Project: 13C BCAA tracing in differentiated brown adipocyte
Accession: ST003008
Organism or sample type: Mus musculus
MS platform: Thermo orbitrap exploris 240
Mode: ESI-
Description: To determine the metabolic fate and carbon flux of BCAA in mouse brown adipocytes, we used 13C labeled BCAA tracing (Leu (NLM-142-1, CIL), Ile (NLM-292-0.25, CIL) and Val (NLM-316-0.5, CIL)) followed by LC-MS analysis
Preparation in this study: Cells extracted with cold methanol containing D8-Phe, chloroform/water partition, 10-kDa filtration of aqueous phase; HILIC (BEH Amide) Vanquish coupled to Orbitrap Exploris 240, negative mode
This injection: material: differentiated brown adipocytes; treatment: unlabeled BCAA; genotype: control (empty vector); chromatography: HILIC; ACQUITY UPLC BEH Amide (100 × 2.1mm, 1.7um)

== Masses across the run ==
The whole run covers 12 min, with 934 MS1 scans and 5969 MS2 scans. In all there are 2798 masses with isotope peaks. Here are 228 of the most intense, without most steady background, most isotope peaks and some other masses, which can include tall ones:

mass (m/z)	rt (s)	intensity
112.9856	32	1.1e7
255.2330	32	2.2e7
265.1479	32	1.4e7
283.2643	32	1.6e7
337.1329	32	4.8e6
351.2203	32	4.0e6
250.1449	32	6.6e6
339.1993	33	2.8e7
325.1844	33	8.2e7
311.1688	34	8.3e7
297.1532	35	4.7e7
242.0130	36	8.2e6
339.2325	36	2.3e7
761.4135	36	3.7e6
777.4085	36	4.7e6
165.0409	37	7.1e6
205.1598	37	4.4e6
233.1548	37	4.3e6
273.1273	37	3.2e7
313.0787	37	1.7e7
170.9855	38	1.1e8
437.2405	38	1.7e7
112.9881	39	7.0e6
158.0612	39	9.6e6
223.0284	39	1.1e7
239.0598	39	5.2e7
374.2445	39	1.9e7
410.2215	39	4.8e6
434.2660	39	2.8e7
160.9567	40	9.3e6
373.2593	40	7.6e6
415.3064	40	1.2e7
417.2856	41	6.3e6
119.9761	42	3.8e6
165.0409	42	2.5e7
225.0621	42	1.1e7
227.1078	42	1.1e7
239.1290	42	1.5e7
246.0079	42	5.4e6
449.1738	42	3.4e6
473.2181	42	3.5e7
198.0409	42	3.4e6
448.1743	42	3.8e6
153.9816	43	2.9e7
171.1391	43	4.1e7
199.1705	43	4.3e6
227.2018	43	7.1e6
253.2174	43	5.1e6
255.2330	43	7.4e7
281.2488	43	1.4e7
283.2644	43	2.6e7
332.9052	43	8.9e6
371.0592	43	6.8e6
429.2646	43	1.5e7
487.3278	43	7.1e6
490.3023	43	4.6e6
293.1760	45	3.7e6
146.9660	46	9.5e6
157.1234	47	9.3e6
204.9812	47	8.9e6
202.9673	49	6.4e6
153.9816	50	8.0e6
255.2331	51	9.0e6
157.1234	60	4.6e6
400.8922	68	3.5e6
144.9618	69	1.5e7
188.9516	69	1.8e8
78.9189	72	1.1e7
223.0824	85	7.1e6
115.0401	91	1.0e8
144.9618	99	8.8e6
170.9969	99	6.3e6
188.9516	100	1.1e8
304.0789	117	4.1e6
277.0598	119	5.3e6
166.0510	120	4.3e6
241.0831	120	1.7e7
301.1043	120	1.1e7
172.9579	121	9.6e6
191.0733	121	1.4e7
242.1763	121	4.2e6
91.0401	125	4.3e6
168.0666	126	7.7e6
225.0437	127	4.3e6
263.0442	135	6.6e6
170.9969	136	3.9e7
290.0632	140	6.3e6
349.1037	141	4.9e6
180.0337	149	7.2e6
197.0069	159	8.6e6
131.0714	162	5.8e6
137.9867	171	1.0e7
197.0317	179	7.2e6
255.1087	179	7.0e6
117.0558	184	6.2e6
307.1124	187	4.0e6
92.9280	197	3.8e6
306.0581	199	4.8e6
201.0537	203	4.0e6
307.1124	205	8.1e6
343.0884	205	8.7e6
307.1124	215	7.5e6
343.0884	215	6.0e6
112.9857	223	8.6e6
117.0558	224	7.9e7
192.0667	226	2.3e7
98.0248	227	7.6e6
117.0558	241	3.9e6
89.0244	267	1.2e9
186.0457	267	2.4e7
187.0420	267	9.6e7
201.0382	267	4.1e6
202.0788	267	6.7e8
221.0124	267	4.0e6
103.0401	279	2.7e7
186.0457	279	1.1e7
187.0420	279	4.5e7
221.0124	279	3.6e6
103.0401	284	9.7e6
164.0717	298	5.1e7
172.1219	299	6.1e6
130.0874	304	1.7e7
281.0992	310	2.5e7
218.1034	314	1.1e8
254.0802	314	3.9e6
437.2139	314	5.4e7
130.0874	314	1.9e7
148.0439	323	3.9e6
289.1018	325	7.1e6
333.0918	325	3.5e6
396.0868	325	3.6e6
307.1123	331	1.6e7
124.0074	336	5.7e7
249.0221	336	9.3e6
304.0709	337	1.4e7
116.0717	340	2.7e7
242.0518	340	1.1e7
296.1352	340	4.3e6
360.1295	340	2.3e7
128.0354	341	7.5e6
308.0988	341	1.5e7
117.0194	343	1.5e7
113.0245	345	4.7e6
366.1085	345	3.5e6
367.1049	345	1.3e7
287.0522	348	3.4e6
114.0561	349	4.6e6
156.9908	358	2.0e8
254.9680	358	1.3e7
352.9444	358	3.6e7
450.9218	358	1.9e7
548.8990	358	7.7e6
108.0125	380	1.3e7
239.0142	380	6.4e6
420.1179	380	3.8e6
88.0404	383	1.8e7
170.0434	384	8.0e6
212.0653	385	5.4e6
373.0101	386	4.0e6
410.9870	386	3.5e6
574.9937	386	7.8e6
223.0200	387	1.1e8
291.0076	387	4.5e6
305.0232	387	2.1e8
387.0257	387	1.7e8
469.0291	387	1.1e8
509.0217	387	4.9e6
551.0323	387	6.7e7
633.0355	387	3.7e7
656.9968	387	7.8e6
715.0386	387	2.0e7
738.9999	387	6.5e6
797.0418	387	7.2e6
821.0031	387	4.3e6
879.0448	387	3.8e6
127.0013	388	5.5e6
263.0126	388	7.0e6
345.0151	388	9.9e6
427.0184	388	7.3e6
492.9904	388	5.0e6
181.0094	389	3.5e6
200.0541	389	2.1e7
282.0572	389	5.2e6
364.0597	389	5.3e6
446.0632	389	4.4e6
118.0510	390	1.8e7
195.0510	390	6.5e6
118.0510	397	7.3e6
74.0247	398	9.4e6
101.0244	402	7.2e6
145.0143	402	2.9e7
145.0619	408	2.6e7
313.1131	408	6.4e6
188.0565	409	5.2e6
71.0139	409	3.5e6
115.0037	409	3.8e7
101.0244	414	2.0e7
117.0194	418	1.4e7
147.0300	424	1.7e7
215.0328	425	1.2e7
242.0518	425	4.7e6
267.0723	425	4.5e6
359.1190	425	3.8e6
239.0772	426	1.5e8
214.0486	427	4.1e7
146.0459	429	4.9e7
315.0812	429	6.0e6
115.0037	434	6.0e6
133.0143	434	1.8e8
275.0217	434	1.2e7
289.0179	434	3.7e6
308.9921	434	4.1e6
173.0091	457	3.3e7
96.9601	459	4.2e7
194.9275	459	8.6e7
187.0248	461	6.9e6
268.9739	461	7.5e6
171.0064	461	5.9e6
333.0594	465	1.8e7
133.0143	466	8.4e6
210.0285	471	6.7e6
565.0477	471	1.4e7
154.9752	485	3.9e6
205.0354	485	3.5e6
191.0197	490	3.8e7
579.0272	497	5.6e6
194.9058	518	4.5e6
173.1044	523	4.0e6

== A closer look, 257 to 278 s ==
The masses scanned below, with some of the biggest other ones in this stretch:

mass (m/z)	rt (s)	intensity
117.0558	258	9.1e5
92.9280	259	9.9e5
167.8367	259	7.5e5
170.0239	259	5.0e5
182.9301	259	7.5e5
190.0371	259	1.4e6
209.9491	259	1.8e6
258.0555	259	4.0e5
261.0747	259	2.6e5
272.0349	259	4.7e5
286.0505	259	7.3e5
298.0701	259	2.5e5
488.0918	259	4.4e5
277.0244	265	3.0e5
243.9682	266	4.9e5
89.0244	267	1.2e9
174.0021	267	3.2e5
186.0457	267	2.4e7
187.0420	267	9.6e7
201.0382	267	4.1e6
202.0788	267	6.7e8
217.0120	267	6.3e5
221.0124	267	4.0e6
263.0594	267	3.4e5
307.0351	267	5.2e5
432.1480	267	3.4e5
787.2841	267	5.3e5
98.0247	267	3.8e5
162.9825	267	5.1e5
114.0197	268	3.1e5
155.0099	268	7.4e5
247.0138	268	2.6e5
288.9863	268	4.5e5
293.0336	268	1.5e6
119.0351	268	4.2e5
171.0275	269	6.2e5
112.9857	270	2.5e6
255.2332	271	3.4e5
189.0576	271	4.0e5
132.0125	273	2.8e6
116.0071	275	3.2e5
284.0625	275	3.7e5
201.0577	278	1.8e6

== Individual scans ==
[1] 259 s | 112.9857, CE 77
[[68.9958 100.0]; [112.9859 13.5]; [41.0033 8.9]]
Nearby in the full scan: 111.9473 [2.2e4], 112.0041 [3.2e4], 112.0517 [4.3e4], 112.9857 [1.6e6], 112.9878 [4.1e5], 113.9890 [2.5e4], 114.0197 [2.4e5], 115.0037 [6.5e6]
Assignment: Likely Trifluoroacetic acid, O=C(O)C(F)(F)F (C2HF3O2, [M-H]-). Likely class: Carboxylic acids and derivatives. This scan alone may not settle the call.
Possible structures for C2HF3O2 [M-H]- (probability):
- Trifluoroacetic acid, O=C(O)C(F)(F)F (78%)
- none of these (22%)
Fragment ions:
- 68.9958 CF3- (loss of CO2)
- 112.9859 precursor

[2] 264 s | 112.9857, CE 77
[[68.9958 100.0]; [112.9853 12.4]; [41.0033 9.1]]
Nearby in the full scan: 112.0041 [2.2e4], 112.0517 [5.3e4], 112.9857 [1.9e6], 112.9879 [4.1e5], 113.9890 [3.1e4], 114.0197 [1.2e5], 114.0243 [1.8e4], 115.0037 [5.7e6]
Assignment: Likely Trifluoroacetic acid, O=C(O)C(F)(F)F (C2HF3O2, [M-H]-). Likely class: Carboxylic acids and derivatives.
Possible structures for C2HF3O2 [M-H]- (probability):
- Trifluoroacetic acid, O=C(O)C(F)(F)F (82%)
- none of these (18%)
Fragment ions:
- 68.9958 CF3- (loss of CO2)
- 112.9853 precursor

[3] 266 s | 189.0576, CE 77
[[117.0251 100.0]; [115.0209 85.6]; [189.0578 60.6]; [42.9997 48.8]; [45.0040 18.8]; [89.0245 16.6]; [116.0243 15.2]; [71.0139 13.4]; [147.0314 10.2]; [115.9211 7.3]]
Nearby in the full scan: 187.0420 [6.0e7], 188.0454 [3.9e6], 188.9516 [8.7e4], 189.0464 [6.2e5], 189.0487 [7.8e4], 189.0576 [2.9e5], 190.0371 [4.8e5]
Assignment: Losses from the precursor: C6H10O4 to 42.9997. Low-mass fragments fit 89.0245 C3H5O3-, 71.0139 C3H3O2-. Often a marker: 89.0245 (lactate); isomers are possible. No formula scored well. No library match. The spectrum may be mixed.

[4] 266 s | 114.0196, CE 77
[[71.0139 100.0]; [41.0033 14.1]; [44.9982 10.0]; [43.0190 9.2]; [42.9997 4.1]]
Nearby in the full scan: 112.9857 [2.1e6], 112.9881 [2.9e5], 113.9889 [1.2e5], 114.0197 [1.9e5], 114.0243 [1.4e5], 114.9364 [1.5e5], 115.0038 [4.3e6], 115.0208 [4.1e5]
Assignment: Losses from the precursor: HNCO to 71.0139. Low-mass fragments fit 71.0139 C3H3O2-, 43.0190 C2H3O-, 41.0033 C2HO-. No formula scored well. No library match. The spectrum may be mixed.

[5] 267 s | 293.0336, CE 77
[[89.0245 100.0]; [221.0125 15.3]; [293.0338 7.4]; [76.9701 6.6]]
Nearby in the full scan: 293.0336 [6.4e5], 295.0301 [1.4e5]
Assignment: Candidate ion formulas, none certain: C10H13O8S- 0.89; C13H10ClN2O4- 0.11. Top candidate: [M-H]- of C10H14O8S. Assuming C10H13O8S-: fragment formulas: 221.0125 C7H9O6S-, 89.0245 C3H5O3-, 76.9701 CHO2S-. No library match.

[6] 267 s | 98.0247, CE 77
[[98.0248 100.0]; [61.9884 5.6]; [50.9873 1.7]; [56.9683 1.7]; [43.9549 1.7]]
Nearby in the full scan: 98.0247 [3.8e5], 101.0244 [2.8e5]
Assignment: Ion formula probably C4H4NO2-.

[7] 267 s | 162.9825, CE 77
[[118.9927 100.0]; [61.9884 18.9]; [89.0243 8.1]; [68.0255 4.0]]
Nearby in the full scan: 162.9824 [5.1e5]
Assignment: Ion formula probably C3F5O2-.
Fragment ions:
- 118.9927 C2F5- (loss of CO2)

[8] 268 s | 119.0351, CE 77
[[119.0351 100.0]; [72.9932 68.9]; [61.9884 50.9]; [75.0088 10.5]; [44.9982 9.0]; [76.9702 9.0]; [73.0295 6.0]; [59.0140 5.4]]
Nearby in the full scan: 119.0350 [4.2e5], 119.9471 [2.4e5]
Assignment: Composition C4H7O4-; not identified further.
Fragment ions:
- 44.9982 CHO2- (loss of C3H6O2)
- 59.0140 C2H3O2- (loss of C2H4O2)
- 72.9932 C2HO3- (loss of C2H6O)
- 73.0295 C3H5O2- (loss of CH2O2)
- 75.0088 C2H3O3- (loss of C2H4O)
- 119.0351 precursor

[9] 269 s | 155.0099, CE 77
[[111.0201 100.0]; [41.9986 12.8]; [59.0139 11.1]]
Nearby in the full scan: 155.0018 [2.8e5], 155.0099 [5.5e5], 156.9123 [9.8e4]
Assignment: Likely formula C5H4N2O4 ([M-H]-, ion C5H3N2O4-). Likely class: Diazines.
Possible structures for C5H4N2O4 [M-H]- (probability):
- Orotic acid, O=C(O)c1cc(O)nc(O)n1 (49%)
- none of these (51%)
Fragment ions:
- 41.9986 CNO-
- 59.0139 C2H3O2- (loss of C3N2O2)
- 111.0201 C4H3N2O2- (loss of CO2)

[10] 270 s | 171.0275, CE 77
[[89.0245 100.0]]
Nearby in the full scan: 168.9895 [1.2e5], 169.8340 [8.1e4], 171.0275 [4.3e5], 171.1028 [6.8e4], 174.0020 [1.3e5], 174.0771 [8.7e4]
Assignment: Likely formula C4H8O3 ([M-H+HCOONa]-, ion C5H8NaO5-). This ion alone may not settle the call.
Fragment ions:
- 89.0245 C3H5O3- (loss of C2H3NaO2)

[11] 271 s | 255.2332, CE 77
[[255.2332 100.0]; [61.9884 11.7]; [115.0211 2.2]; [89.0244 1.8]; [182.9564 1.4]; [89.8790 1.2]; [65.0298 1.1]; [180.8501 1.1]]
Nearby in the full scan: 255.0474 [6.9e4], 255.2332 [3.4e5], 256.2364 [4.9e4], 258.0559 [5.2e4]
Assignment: Composition C16H31O2-; not identified further. This scan alone may not settle the call.

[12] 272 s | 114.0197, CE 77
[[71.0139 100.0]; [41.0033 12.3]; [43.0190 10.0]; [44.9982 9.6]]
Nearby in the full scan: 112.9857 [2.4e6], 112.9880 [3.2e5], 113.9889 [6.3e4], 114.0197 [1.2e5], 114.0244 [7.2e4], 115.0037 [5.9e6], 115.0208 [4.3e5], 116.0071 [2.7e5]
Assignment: Losses from the precursor: HNCO to 71.0139. Low-mass fragments fit 71.0139 C3H3O2-, 43.0190 C2H3O-, 41.0033 C2HO-. No formula scored well. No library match. The spectrum may be mixed.

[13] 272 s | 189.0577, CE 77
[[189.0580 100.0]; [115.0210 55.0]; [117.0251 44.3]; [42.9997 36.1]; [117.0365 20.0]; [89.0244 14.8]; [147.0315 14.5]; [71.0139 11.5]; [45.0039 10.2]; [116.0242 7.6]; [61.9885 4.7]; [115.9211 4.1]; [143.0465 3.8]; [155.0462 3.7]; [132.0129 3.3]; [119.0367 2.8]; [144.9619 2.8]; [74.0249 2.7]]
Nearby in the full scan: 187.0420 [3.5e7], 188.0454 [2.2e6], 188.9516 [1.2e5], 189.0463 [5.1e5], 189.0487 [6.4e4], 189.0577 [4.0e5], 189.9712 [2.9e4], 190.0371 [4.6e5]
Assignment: Losses from the precursor: C6H10O4 to 42.9997. Low-mass fragments fit 89.0244 C3H5O3-, 71.0139 C3H3O2-. Often a marker: 89.0244 (lactate); isomers are possible. No formula scored well. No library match. The spectrum may be mixed.

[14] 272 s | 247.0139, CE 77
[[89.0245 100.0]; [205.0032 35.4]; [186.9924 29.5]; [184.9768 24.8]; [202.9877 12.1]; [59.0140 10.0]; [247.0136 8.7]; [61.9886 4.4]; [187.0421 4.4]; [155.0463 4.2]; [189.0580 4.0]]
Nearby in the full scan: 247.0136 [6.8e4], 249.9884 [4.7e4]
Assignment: Losses from the precursor: C2H2O to 205.0032, C2H4O2 to 186.9924. Low-mass fragments fit 89.0245 C3H5O3-, 59.0140 C2H3O2-. Often a marker: 89.0245 (lactate); isomers are possible. Candidate ion formulas, none certain: C5H13O7P2- 0.37. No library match.

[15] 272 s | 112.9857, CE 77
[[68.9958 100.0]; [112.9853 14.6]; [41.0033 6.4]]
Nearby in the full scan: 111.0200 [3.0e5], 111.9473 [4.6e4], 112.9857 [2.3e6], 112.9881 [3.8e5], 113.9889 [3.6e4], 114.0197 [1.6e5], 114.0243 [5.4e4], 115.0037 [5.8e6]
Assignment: Likely Trifluoroacetic acid, O=C(O)C(F)(F)F (C2HF3O2, [M-H]-). Likely class: Carboxylic acids and derivatives. This scan alone may not settle the call.
Possible structures for C2HF3O2 [M-H]- (probability):
- Trifluoroacetic acid, O=C(O)C(F)(F)F (78%)
- none of these (22%)
Fragment ions:
- 68.9958 CF3- (loss of CO2)
- 112.9853 precursor

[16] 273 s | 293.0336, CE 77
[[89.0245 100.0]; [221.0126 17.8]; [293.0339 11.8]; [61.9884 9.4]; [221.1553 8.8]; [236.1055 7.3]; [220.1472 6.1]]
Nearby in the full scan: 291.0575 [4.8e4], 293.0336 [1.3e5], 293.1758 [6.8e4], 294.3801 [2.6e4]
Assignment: Low-mass fragments fit 89.0245 C3H5O3-. Often a marker: 89.0245 (lactate); isomers are possible. Candidate ion formulas, none certain: C10H13O8S- 0.33; C13H10ClN2O4- 0.12. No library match.

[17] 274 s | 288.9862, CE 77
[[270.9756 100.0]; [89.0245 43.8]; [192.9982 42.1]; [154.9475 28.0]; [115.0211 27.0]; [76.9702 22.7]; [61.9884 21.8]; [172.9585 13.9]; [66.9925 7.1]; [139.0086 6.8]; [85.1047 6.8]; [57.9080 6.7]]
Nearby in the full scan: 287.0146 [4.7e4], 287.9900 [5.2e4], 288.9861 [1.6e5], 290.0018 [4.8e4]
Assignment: Losses from the precursor: H2O to 270.9756. Low-mass fragments fit 89.0245 C3H5O3-. Often a marker: 89.0245 (lactate); isomers are possible. No formula scored well. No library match.

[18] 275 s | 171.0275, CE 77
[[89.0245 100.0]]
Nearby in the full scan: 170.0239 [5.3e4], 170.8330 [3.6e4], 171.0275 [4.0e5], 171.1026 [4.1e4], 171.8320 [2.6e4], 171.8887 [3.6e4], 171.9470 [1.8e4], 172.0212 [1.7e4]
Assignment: Likely formula C4H8O3 ([M-H+HCOONa]-, ion C5H8NaO5-). This ion alone may not settle the call.
Fragment ions:
- 89.0245 C3H5O3- (loss of C2H3NaO2)

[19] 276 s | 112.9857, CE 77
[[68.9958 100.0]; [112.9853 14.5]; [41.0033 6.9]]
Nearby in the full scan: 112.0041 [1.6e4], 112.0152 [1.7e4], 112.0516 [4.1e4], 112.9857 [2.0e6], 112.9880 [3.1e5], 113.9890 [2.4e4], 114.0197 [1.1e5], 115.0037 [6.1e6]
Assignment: Likely Trifluoroacetic acid, O=C(O)C(F)(F)F (C2HF3O2, [M-H]-).
Possible structures for C2HF3O2 [M-H]- (probability):
- Trifluoroacetic acid, O=C(O)C(F)(F)F (82%)
- none of these (18%)
Fragment ions:
- 68.9958 CF3- (loss of CO2)
- 112.9853 precursor

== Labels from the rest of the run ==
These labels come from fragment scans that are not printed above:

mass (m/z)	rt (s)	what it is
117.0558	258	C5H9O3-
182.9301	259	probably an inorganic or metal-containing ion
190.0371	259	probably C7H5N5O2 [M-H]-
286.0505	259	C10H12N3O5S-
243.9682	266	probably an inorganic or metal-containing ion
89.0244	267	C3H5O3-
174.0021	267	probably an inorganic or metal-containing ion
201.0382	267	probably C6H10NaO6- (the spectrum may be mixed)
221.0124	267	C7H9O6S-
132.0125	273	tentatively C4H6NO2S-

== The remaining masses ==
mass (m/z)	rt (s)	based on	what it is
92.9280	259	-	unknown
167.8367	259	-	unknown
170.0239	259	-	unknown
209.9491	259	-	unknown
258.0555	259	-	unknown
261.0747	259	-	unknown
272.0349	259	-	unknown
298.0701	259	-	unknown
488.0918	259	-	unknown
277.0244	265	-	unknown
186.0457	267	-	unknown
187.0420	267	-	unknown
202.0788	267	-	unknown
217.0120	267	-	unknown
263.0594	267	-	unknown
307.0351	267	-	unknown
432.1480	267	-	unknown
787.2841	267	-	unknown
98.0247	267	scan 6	tentatively C4H4NO2-
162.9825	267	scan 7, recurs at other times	tentatively C3F5O2- (perhaps background, or a peak's tail)
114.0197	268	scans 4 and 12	unknown
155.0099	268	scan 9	probably C5H4N2O4 [M-H]-
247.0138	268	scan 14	unknown
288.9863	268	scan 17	unknown
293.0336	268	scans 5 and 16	unknown
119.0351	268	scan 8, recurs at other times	C4H7O4- (perhaps background, or a peak's tail)
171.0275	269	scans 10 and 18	probably C4H8O3 [M-H+HCOONa]-
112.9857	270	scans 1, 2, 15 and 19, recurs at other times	likely Trifluoroacetic acid, C2HF3O2 [M-H]-, usually a lab contaminant (perhaps background, or a peak's tail)
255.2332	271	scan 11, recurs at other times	probably C16H31O2- (perhaps background, or a peak's tail)
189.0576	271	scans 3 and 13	unknown
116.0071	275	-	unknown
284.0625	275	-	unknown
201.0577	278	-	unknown